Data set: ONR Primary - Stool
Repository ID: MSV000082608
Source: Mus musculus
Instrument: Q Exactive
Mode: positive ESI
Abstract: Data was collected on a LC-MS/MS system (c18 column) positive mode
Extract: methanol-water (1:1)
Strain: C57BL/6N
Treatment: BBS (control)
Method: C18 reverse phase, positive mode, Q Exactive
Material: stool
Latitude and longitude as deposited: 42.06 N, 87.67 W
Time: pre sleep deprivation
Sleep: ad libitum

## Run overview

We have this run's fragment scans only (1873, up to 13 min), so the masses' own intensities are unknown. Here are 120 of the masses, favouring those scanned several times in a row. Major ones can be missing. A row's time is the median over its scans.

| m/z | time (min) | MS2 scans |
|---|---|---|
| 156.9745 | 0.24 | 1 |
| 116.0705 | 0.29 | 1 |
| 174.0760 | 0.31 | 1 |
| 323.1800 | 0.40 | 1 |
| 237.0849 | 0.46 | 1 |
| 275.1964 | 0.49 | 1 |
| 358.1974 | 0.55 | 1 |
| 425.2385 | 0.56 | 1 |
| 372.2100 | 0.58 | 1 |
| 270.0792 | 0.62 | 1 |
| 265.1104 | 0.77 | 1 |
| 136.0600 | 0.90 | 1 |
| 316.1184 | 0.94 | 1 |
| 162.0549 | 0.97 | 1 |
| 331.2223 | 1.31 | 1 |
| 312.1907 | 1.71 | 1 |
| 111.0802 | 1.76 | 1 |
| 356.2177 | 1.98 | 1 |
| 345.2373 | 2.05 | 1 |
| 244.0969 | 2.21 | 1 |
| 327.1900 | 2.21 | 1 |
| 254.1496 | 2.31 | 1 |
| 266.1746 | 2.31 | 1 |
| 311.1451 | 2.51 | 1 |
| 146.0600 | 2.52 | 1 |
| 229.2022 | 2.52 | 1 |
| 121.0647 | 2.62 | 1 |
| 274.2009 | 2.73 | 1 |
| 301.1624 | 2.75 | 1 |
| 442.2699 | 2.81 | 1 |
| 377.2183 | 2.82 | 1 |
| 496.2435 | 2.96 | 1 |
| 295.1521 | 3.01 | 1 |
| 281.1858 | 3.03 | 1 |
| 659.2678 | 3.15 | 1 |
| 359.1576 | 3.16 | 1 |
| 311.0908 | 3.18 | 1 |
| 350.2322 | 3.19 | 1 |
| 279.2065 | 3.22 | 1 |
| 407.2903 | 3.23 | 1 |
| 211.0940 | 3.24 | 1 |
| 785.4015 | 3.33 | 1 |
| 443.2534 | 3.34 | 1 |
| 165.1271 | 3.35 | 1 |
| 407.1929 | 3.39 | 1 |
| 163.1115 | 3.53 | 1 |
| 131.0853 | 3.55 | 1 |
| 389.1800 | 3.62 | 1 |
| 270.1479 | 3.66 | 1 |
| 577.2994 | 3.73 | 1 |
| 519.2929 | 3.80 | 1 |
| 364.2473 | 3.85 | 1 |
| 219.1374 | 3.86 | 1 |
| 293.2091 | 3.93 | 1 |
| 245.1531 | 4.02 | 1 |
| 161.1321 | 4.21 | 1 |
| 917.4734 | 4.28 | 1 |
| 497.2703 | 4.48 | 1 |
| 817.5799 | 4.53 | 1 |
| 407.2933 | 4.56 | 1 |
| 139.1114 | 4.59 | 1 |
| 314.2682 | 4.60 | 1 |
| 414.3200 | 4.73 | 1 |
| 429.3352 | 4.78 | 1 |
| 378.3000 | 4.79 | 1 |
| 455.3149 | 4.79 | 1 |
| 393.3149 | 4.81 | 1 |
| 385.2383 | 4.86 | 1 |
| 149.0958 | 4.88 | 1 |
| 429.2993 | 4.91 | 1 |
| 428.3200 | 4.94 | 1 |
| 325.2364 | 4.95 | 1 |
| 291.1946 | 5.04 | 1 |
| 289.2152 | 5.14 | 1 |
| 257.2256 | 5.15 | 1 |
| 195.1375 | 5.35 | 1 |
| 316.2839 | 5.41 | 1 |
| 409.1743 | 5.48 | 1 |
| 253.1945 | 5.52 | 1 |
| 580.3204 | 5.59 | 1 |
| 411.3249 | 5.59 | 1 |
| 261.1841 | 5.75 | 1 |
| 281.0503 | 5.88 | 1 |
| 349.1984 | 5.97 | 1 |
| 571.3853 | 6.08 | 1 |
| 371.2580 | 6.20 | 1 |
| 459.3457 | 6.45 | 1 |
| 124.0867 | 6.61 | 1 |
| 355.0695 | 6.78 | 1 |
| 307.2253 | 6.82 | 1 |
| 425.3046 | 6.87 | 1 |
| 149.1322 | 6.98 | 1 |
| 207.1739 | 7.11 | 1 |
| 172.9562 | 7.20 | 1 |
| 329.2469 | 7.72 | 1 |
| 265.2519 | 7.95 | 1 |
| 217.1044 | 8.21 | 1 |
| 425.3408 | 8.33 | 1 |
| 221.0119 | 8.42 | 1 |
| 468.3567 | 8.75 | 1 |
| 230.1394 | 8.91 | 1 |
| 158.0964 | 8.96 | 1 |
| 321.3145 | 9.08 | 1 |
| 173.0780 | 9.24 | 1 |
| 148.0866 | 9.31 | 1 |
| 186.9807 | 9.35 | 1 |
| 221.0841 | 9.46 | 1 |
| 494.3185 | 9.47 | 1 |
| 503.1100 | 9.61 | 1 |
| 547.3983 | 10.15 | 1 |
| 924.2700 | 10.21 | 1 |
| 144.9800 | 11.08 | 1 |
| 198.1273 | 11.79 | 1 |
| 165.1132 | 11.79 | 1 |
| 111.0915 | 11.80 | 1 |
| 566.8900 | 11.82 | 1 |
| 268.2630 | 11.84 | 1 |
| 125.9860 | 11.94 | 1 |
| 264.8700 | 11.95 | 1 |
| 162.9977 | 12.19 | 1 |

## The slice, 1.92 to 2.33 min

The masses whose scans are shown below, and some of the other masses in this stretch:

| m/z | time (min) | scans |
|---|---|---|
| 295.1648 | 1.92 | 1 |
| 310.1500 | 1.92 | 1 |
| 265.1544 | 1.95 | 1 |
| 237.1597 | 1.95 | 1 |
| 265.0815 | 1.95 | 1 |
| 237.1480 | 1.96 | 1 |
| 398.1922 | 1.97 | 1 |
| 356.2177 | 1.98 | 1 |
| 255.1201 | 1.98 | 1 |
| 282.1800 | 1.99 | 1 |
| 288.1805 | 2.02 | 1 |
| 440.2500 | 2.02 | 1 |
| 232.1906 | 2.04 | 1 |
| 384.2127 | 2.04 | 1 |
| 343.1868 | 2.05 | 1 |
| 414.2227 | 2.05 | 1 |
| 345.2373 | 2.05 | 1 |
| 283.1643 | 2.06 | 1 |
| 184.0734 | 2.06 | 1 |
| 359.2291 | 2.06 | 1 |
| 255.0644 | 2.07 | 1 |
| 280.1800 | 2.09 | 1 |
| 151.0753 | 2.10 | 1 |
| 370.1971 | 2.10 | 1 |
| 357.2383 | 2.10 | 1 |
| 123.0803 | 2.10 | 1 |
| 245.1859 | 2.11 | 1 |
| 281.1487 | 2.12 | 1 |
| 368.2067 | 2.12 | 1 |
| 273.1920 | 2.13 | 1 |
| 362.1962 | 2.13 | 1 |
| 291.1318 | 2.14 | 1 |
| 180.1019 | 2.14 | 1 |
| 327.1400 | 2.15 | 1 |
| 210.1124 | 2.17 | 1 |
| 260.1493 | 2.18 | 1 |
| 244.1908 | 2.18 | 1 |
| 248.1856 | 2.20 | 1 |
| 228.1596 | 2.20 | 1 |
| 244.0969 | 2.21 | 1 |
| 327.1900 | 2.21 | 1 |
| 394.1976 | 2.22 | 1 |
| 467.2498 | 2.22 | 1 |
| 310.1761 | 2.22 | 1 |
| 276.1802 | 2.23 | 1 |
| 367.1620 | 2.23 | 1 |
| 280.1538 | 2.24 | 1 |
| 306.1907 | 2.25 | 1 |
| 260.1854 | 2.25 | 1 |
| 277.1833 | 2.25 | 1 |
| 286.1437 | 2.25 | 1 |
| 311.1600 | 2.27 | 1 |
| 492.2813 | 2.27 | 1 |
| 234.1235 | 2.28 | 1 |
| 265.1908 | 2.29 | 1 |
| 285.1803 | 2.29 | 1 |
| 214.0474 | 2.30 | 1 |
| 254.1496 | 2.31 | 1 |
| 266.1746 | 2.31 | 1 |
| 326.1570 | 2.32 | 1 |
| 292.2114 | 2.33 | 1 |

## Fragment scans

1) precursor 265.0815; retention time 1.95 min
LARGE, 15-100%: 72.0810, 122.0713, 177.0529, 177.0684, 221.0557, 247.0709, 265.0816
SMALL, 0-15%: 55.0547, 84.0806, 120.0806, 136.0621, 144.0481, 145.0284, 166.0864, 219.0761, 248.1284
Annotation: Ion formula probably C12H13N2O5+. Confidence 0.64.
Peak formulas, by exact mass: m/z 55.0547 C4H7+; m/z 120.0806 C8H10N+; m/z 145.0284 C9H5O2+; m/z 166.0864 C9H12NO2+ (loss of C3HNO3); m/z 219.0761 C11H11N2O3+ (loss of CH2O2); m/z 221.0557 C10H9N2O4+ (loss of C2H4O); m/z 247.0709 C12H11N2O4+ (loss of H2O); m/z 265.0816 C12H13N2O5+ (precursor)

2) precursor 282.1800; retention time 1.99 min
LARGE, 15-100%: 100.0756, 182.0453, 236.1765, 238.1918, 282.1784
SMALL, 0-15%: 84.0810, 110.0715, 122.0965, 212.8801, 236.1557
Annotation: Composition C14H24N3O3+; not identified further. Confidence 0.98.
Peak formulas, by exact mass: m/z 84.0810 C5H10N+; m/z 100.0756 C5H10NO+; m/z 110.0715 C5H8N3+; m/z 122.0965 C8H12N+; m/z 236.1765 C13H22N3O+ (loss of CH2O2); m/z 238.1918 C13H24N3O+ (loss of CO2); m/z 282.1784 C14H24N3O3+ (precursor)

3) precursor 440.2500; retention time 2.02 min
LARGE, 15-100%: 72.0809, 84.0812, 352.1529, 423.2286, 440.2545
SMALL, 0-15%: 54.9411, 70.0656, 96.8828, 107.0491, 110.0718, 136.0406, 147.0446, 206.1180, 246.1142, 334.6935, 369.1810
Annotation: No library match. Formula: undetermined. Low-mass fragments fit 107.0491 C7H7O+, 84.0812 C5H10N+, 72.0809 C4H10N+, 70.0656 C4H8N+.

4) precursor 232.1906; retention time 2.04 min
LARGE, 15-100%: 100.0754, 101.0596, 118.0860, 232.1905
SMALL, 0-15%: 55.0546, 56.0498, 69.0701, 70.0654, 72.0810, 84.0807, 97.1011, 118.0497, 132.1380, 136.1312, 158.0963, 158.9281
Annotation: Ion formula probably C12H26NO3+. Confidence 0.61.
Peak formulas, by exact mass: m/z 55.0546 C4H7+; m/z 56.0498 C3H6N+; m/z 69.0701 C5H9+; m/z 70.0654 C4H8N+; m/z 72.0810 C4H10N+; m/z 84.0807 C5H10N+; m/z 97.1011 C7H13+; m/z 100.0754 C5H10NO+; m/z 101.0596 C5H9O2+; m/z 118.0497 C4H8NO3+; m/z 118.0860 C5H12NO2+; m/z 132.1380 C7H18NO+; m/z 232.1905 C12H26NO3+ (precursor)

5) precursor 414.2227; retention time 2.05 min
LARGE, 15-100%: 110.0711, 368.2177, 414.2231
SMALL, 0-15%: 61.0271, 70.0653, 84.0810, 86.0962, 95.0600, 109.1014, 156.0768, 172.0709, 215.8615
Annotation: Likely formula C19H31N3O7 ([M+H]+, ion C19H32N3O7+). Confidence 0.82. Class: Carboxylic acids and derivatives.
Peak formulas, by exact mass: m/z 70.0653 C4H8N+; m/z 84.0810 C5H10N+; m/z 86.0962 C5H12N+; m/z 95.0600 C5H7N2+; m/z 109.1014 C8H13+; m/z 110.0711 C5H8N3+; m/z 156.0768 C6H10N3O2+; m/z 172.0709 C6H10N3O3+; m/z 368.2177 C18H30N3O5+ (loss of CH2O2); m/z 414.2231 C19H32N3O7+ (precursor)

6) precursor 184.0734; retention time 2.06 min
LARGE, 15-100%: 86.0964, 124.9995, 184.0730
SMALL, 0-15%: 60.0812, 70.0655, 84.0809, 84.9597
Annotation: Composition C5H15NO4P+; not identified further. Confidence 1.00.
Chance of each structure for C5H14NO4P [M]+: Phosphocholine, C[N+](C)(C)CCOP(=O)([O-])O, p=0.47; something else, p=0.53
Peak formulas, by exact mass: m/z 60.0812 C3H10N+; m/z 70.0655 C4H8N+; m/z 84.0809 C5H10N+; m/z 86.0964 C5H12N+ (loss of H3PO4); m/z 124.9995 C2H6O4P+ (loss of C3H9N); m/z 184.0730 C5H15NO4P+ (precursor)

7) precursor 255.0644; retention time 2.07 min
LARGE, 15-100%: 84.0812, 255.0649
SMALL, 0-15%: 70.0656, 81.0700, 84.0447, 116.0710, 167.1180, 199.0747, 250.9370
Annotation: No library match. Formula: undetermined. Low-mass fragments fit 116.0710 C5H10NO2+, 84.0812 C5H10N+, 84.0447 C4H6NO+, 81.0700 C6H9+, 70.0656 C4H8N+.

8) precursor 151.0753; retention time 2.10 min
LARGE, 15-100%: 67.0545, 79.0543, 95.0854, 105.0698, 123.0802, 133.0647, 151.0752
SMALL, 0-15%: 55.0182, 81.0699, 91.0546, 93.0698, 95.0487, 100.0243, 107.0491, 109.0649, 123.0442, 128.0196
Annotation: Composition C9H11O2+; not identified further. Confidence 1.00.
Chance of each structure for C9H12O3 [M+H-H2O]+: 4-(cyclopenten-1-yl)-4-oxobutanoic acid, O=C(O)CCC(=O)C1=CCCC1, p=0.12; 3-(4-oxocyclohex-2-en-1-yl)propanoic acid, O=C(O)CCC1C=CC(=O)CC1, p=0.08; something else, p=0.80
Peak formulas, by exact mass: m/z 55.0182 C3H3O+ (loss of C6H8O); m/z 67.0545 C5H7+ (loss of C4H4O2); m/z 79.0543 C6H7+ (loss of C3H4O2); m/z 81.0699 C6H9+ (loss of C3H2O2); m/z 91.0546 C7H7+ (loss of C2H4O2); m/z 93.0698 C7H9+ (loss of C2H2O2); m/z 95.0487 C6H7O+ (loss of C3H4O); m/z 95.0854 C7H11+ (loss of C2O2); m/z 105.0698 C8H9+ (loss of CH2O2); m/z 107.0491 C7H7O+ (loss of C2H4O); m/z 109.0649 C7H9O+ (loss of C2H2O); m/z 123.0442 C7H7O2+ (loss of C2H4); m/z 123.0802 C8H11O+ (loss of CO); m/z 133.0647 C9H9O+ (loss of H2O); m/z 151.0752 C9H11O2+ (precursor)

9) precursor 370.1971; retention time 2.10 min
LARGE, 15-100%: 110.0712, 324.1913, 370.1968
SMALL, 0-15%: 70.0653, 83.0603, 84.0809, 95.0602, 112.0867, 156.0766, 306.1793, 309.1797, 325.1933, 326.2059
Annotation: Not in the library, but it fragments like a known compound (O=C(O)C(Cc1cnc[nH]1)NC1CCCC1) offset by +146.0579 = +C6H10O4. Likely C17H27N3O6, observed as [M+H]+. Treat the relationship as a lead only.
Peak formulas, by exact mass: m/z 83.0603 C4H7N2+; m/z 95.0602 C5H7N2+; m/z 110.0712 C5H8N3+; m/z 112.0867 C5H10N3+; m/z 156.0766 C6H10N3O2+; m/z 324.1913 C16H26N3O4+ (loss of CH2O2); m/z 326.2059 C16H28N3O4+ (loss of CO2); m/z 370.1968 C17H28N3O6+ (precursor)

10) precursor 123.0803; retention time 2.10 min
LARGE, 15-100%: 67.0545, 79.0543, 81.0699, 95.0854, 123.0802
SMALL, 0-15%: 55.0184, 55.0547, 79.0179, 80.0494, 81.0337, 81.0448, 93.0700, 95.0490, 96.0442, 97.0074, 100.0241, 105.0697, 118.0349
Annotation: Composition C8H11O+; not identified further. Confidence 1.00.
Peak formulas, by exact mass: m/z 55.0184 C3H3O+ (loss of C5H8); m/z 55.0547 C4H7+ (loss of C4H4O); m/z 67.0545 C5H7+ (loss of C3H4O); m/z 79.0179 C5H3O+ (loss of C3H8); m/z 79.0543 C6H7+ (loss of C2H4O); m/z 81.0337 C5H5O+ (loss of C3H6); m/z 81.0699 C6H9+ (loss of C2H2O); m/z 93.0700 C7H9+ (loss of CH2O); m/z 95.0490 C6H7O+ (loss of C2H4); m/z 95.0854 C7H11+ (loss of CO); m/z 105.0697 C8H9+ (loss of H2O); m/z 123.0802 C8H11O+ (precursor)

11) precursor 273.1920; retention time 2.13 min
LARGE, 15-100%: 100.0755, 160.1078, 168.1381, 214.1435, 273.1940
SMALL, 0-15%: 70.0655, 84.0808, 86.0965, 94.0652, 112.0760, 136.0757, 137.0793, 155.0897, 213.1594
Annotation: Likely formula C12H24N4O3 ([M+H]+, ion C12H25N4O3+). Confidence 0.95. Class: Carboxylic acids and derivatives.
Chance of each structure for C12H24N4O3 [M+H]+: CCC(C)C(NC(=O)CCCCNC(=N)N)C(=O)O (in silico), p=0.18; CC(C)CC(NC(=O)CCCCNC(=N)N)C(=O)O (in silico), p=0.04; something else, p=0.78
Peak formulas, by exact mass: m/z 70.0655 C4H8N+; m/z 84.0808 C5H10N+; m/z 86.0965 C5H12N+; m/z 94.0652 C6H8N+; m/z 100.0755 C5H10NO+; m/z 112.0760 C6H10NO+; m/z 136.0757 C8H10NO+; m/z 160.1078 C6H14N3O2+; m/z 168.1381 C10H18NO+; m/z 213.1594 C11H21N2O2+ (loss of CH4N2O); m/z 214.1435 C11H20NO3+ (loss of CH5N3); m/z 273.1940 C12H25N4O3+ (precursor)

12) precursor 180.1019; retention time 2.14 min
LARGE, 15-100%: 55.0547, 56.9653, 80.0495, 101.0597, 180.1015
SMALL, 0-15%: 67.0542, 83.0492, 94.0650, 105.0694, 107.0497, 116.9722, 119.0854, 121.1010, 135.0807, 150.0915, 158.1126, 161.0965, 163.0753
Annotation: Composition C10H14NO2+; not identified further. Confidence 1.00.
Chance of each structure for C10H14NO2 [M]+: carboxybutylpyridinium, O=C(O)CCCC[n+]1ccccc1, p=0.29; something else, p=0.71
Peak formulas, by exact mass: m/z 55.0547 C4H7+; m/z 67.0542 C5H7+; m/z 80.0495 C5H6N+; m/z 83.0492 C5H7O+ (loss of C5H7NO); m/z 94.0650 C6H8N+ (loss of C4H6O2); m/z 101.0597 C5H9O2+ (loss of C5H5N); m/z 105.0694 C8H9+ (loss of C2H5NO2); m/z 107.0497 C7H7O+ (loss of C3H7NO); m/z 119.0854 C9H11+ (loss of CH3NO2); m/z 121.1010 C9H13+ (loss of CHNO2); m/z 135.0807 C9H11O+ (loss of CH3NO); m/z 150.0915 C9H12NO+ (loss of CH2O); m/z 163.0753 C10H11O2+ (loss of NH3); m/z 180.1015 C10H14NO2+ (precursor)

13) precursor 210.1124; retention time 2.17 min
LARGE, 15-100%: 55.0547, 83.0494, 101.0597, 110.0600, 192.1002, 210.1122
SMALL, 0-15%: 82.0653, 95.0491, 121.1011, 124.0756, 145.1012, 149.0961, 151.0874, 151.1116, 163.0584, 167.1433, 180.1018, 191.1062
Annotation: Composition C11H16NO3+; not identified further. Confidence 0.99.
Peak formulas, by exact mass: m/z 55.0547 C4H7+; m/z 82.0653 C5H8N+; m/z 83.0494 C5H7O+; m/z 95.0491 C6H7O+; m/z 101.0597 C5H9O2+; m/z 110.0600 C6H8NO+; m/z 121.1011 C9H13+ (loss of C2H3NO3); m/z 124.0756 C7H10NO+ (loss of C4H6O2); m/z 149.0961 C10H13O+ (loss of CH3NO2); m/z 151.1116 C10H15O+ (loss of CHNO2); m/z 180.1018 C10H14NO2+ (loss of CH2O); m/z 210.1122 C11H16NO3+ (precursor)

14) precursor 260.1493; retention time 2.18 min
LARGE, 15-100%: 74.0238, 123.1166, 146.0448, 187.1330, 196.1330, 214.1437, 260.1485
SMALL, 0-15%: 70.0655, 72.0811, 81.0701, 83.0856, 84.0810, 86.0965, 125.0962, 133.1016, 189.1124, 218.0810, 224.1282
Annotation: Likely formula C12H21NO5 ([M+H]+, ion C12H22NO5+). Confidence 0.97.
Peak formulas, by exact mass: m/z 70.0655 C4H8N+; m/z 72.0811 C4H10N+; m/z 74.0238 C2H4NO2+; m/z 81.0701 C6H9+; m/z 83.0856 C6H11+; m/z 84.0810 C5H10N+; m/z 86.0965 C5H12N+; m/z 123.1166 C9H15+; m/z 125.0962 C8H13O+; m/z 133.1016 C10H13+; m/z 146.0448 C5H8NO4+; m/z 187.1330 C10H19O3+ (loss of C2H3NO2); m/z 189.1124 C9H17O4+ (loss of C3H5NO); m/z 196.1330 C11H18NO2+ (loss of CH2O2 + H2O); m/z 214.1437 C11H20NO3+ (loss of CH2O2); m/z 224.1282 C12H18NO3+ (loss of 2 H2O); m/z 260.1485 C12H22NO5+ (precursor)

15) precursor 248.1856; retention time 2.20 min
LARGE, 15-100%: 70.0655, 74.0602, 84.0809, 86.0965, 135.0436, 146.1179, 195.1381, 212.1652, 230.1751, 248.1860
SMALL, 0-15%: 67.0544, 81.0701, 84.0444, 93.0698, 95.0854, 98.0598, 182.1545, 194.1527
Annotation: Likely formula C12H25NO4 ([M+H]+, ion C12H26NO4+). Confidence 0.83.
Peak formulas, by exact mass: m/z 67.0544 C5H7+; m/z 70.0655 C4H8N+; m/z 74.0602 C3H8NO+; m/z 81.0701 C6H9+; m/z 84.0444 C4H6NO+; m/z 84.0809 C5H10N+; m/z 86.0965 C5H12N+; m/z 93.0698 C7H9+; m/z 95.0854 C7H11+; m/z 98.0598 C5H8NO+; m/z 146.1179 C7H16NO2+; m/z 182.1545 C11H20NO+; m/z 194.1527 C12H20NO+ (loss of 3 H2O); m/z 195.1381 C12H19O2+ (loss of 2 H2O + NH3); m/z 212.1652 C12H22NO2+ (loss of 2 H2O); m/z 230.1751 C12H24NO3+ (loss of H2O); m/z 248.1860 C12H26NO4+ (precursor)

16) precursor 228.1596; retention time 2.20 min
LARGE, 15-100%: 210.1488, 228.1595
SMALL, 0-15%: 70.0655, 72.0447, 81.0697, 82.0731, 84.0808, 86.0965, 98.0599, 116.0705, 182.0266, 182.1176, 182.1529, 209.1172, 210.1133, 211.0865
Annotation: Composition C12H22NO3+; not identified further. Confidence 0.99.
Peak formulas, by exact mass: m/z 70.0655 C4H8N+; m/z 72.0447 C3H6NO+; m/z 81.0697 C6H9+; m/z 84.0808 C5H10N+; m/z 86.0965 C5H12N+; m/z 98.0599 C5H8NO+; m/z 116.0705 C5H10NO2+; m/z 182.1176 C10H16NO2+ (loss of C2H6O); m/z 182.1529 C11H20NO+ (loss of CH2O2); m/z 210.1488 C12H20NO2+ (loss of H2O); m/z 228.1595 C12H22NO3+ (precursor)

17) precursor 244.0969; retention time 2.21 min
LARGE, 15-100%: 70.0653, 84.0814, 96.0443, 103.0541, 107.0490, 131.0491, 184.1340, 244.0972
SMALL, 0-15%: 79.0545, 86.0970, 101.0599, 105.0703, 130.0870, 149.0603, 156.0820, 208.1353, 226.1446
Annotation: Composition C14H14NO3+; not identified further. Confidence 0.94.
Peak formulas, by exact mass: m/z 70.0653 C4H8N+; m/z 79.0545 C6H7+; m/z 96.0443 C5H6NO+; m/z 101.0599 C5H9O2+; m/z 103.0541 C8H7+; m/z 105.0703 C8H9+; m/z 107.0490 C7H7O+; m/z 131.0491 C9H7O+; m/z 149.0603 C9H9O2+ (loss of C5H5NO); m/z 244.0972 C14H14NO3+ (precursor)

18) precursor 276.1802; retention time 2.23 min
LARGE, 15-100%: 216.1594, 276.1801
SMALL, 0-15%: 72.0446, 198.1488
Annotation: Likely formula C13H25NO5 ([M+H]+, ion C13H26NO5+). Confidence 0.96.
Peak formulas, by exact mass: m/z 72.0446 C3H6NO+; m/z 198.1488 C11H20NO2+ (loss of C2H6O3); m/z 216.1594 C11H22NO3+ (loss of C2H4O2); m/z 276.1801 C13H26NO5+ (precursor)

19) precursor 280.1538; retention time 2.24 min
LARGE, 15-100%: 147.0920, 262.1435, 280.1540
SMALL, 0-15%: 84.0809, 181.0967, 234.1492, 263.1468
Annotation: Composition C15H22NO4+; not identified further. Confidence 0.99.
Peak formulas, by exact mass: m/z 84.0809 C5H10N+; m/z 234.1492 C14H20NO2+ (loss of CH2O2); m/z 262.1435 C15H20NO3+ (loss of H2O); m/z 280.1540 C15H22NO4+ (precursor)

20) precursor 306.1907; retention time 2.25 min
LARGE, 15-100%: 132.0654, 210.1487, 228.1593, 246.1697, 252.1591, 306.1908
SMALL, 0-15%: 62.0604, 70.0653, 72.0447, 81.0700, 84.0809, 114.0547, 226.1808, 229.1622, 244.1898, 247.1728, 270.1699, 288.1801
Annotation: Likely formula C14H27NO6 ([M+H]+, ion C14H28NO6+). Confidence 0.99.
Peak formulas, by exact mass: m/z 62.0604 C2H8NO+; m/z 70.0653 C4H8N+; m/z 72.0447 C3H6NO+; m/z 81.0700 C6H9+; m/z 84.0809 C5H10N+; m/z 114.0547 C5H8NO2+; m/z 132.0654 C5H10NO3+; m/z 210.1487 C12H20NO2+; m/z 226.1808 C13H24NO2+ (loss of CH4O4); m/z 228.1593 C12H22NO3+ (loss of C2H6O3); m/z 244.1898 C13H26NO3+ (loss of CH2O3); m/z 246.1697 C12H24NO4+ (loss of C2H4O2); m/z 252.1591 C14H22NO3+ (loss of 3 H2O); m/z 270.1699 C14H24NO4+ (loss of 2 H2O); m/z 288.1801 C14H26NO5+ (loss of H2O); m/z 306.1908 C14H28NO6+ (precursor)

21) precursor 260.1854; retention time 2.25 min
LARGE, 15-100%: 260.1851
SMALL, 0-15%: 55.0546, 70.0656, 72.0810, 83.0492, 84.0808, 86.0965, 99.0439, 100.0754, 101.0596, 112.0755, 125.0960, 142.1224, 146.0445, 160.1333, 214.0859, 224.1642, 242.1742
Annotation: Composition C13H26NO4+; not identified further. Confidence 1.00.
Peak formulas, by exact mass: m/z 55.0546 C4H7+; m/z 70.0656 C4H8N+; m/z 72.0810 C4H10N+; m/z 83.0492 C5H7O+; m/z 84.0808 C5H10N+; m/z 86.0965 C5H12N+; m/z 99.0439 C5H7O2+; m/z 100.0754 C5H10NO+; m/z 101.0596 C5H9O2+; m/z 112.0755 C6H10NO+; m/z 125.0960 C8H13O+; m/z 142.1224 C8H16NO+; m/z 146.0445 C5H8NO4+; m/z 160.1333 C8H18NO2+; m/z 224.1642 C13H22NO2+ (loss of 2 H2O); m/z 242.1742 C13H24NO3+ (loss of H2O); m/z 260.1851 C13H26NO4+ (precursor)

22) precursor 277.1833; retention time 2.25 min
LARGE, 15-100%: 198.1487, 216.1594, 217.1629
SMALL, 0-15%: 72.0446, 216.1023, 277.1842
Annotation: Likely formula C13H25NO5 ([M+H]+, ion C13H26NO5+). The selected precursor is its M+1 isotope peak. Confidence 0.89.

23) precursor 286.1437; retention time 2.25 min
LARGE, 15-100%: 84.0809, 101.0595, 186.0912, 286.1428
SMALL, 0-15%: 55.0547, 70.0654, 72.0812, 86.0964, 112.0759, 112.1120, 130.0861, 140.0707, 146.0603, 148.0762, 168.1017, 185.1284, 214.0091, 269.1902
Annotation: Composition C17H20NO3+; not identified further. Confidence 1.00.
Peak formulas, by exact mass: m/z 55.0547 C4H7+; m/z 70.0654 C4H8N+; m/z 72.0812 C4H10N+; m/z 84.0809 C5H10N+; m/z 86.0964 C5H12N+; m/z 101.0595 C5H9O2+; m/z 112.0759 C6H10NO+; m/z 112.1120 C7H14N+; m/z 130.0861 C6H12NO2+; m/z 140.0707 C7H10NO2+; m/z 146.0603 C9H8NO+; m/z 148.0762 C9H10NO+; m/z 168.1017 C9H14NO2+; m/z 186.0912 C12H12NO+; m/z 286.1428 C17H20NO3+ (precursor)

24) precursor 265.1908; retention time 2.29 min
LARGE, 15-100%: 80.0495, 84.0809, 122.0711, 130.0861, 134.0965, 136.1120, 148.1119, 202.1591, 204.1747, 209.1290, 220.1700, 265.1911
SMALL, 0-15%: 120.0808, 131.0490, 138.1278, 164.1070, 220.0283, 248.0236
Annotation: Ion formula probably C15H25N2O2+. Confidence 0.79. Class: Carboxylic acids and derivatives.
Peak formulas, by exact mass: m/z 80.0495 C5H6N+; m/z 84.0809 C5H10N+; m/z 120.0808 C8H10N+; m/z 130.0861 C6H12NO2+; m/z 131.0490 C9H7O+; m/z 134.0965 C9H12N+; m/z 136.1120 C9H14N+; m/z 138.1278 C9H16N+; m/z 148.1119 C10H14N+; m/z 164.1070 C10H14NO+; m/z 202.1591 C14H20N+ (loss of CH5NO2); m/z 204.1747 C14H22N+ (loss of CH3NO2); m/z 209.1290 C11H17N2O2+ (loss of C4H8); m/z 220.1700 C14H22NO+ (loss of CH3NO); m/z 265.1911 C15H25N2O2+ (precursor)

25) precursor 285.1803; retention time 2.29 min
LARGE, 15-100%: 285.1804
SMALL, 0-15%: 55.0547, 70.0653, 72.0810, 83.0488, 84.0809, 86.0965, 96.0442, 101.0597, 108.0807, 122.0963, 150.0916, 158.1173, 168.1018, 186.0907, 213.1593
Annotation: Ion formula probably C14H25N2O4+. Confidence 0.58.
Chance of each structure for C14H24N2O4 [M+H]+: O=C(O)CCCCN=CCCC=NCCCCC(=O)O (in silico), p=0.13; something else, p=0.87
Peak formulas, by exact mass: m/z 55.0547 C4H7+; m/z 70.0653 C4H8N+; m/z 72.0810 C4H10N+; m/z 83.0488 C5H7O+; m/z 84.0809 C5H10N+; m/z 86.0965 C5H12N+; m/z 96.0442 C5H6NO+; m/z 101.0597 C5H9O2+; m/z 108.0807 C7H10N+; m/z 122.0963 C8H12N+; m/z 150.0916 C9H12NO+; m/z 158.1173 C8H16NO2+; m/z 168.1018 C9H14NO2+; m/z 186.0907 C12H12NO+; m/z 213.1593 C11H21N2O2+ (loss of C3H4O2); m/z 285.1804 C14H25N2O4+ (precursor)

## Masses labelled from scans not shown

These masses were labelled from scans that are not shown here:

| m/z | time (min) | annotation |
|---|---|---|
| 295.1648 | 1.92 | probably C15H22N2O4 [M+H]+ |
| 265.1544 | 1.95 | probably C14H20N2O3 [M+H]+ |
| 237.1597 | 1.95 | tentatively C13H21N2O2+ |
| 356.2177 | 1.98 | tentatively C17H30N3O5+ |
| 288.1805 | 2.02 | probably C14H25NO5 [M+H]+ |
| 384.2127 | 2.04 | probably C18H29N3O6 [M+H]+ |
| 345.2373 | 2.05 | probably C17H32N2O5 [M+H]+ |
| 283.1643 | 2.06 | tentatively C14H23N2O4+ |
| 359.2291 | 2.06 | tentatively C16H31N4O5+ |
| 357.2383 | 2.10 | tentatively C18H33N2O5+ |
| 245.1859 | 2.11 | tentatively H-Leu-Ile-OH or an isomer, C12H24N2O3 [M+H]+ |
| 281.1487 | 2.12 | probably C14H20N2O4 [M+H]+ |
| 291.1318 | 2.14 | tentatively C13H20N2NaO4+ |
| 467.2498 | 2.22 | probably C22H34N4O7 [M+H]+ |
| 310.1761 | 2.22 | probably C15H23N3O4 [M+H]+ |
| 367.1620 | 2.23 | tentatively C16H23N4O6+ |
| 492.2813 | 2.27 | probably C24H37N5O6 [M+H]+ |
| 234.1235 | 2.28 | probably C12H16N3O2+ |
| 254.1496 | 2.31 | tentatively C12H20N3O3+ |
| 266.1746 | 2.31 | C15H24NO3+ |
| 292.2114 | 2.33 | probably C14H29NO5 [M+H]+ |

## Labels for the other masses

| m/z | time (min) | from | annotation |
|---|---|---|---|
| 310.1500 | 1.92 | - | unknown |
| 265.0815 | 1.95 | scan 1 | tentatively C12H13N2O5+ |
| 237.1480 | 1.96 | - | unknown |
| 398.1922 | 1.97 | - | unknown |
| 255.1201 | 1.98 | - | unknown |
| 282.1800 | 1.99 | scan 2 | C14H24N3O3+ |
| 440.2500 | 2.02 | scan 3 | unknown |
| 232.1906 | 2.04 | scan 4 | tentatively C12H26NO3+ |
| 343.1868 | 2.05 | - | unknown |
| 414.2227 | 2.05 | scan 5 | probably C19H31N3O7 [M+H]+ |
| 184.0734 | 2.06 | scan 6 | C5H15NO4P+ |
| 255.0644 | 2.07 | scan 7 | unknown |
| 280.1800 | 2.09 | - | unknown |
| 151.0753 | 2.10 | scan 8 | C9H11O2+ |
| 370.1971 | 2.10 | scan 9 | probably C17H27N3O6 [M+H]+ |
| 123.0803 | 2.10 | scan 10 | C8H11O+ |
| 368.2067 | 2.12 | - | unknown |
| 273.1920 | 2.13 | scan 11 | probably C12H24N4O3 [M+H]+ |
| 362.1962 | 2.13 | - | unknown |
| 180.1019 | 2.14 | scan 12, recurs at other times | C10H14NO2+ (perhaps background, or a peak's tail) |
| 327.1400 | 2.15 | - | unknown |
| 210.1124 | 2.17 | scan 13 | C11H16NO3+ |
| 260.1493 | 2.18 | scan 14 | probably C12H21NO5 [M+H]+ |
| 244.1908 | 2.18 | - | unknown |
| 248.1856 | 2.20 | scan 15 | probably C12H25NO4 [M+H]+ |
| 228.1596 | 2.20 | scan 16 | C12H22NO3+ |
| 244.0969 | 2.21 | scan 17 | C14H14NO3+ |
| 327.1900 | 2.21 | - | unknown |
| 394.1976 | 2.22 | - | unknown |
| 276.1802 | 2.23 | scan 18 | probably C13H25NO5 [M+H]+ |
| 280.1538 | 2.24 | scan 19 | C15H22NO4+ |
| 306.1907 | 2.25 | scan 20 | probably C14H27NO6 [M+H]+ |
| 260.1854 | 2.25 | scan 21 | C13H26NO4+ |
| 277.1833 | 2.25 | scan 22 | perhaps an isotope peak of C13H26NO5+ |
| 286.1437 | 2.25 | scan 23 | C17H20NO3+ |
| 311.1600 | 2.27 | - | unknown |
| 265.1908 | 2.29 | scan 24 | tentatively C15H25N2O2+ |
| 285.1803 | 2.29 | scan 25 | tentatively C14H25N2O4+ |
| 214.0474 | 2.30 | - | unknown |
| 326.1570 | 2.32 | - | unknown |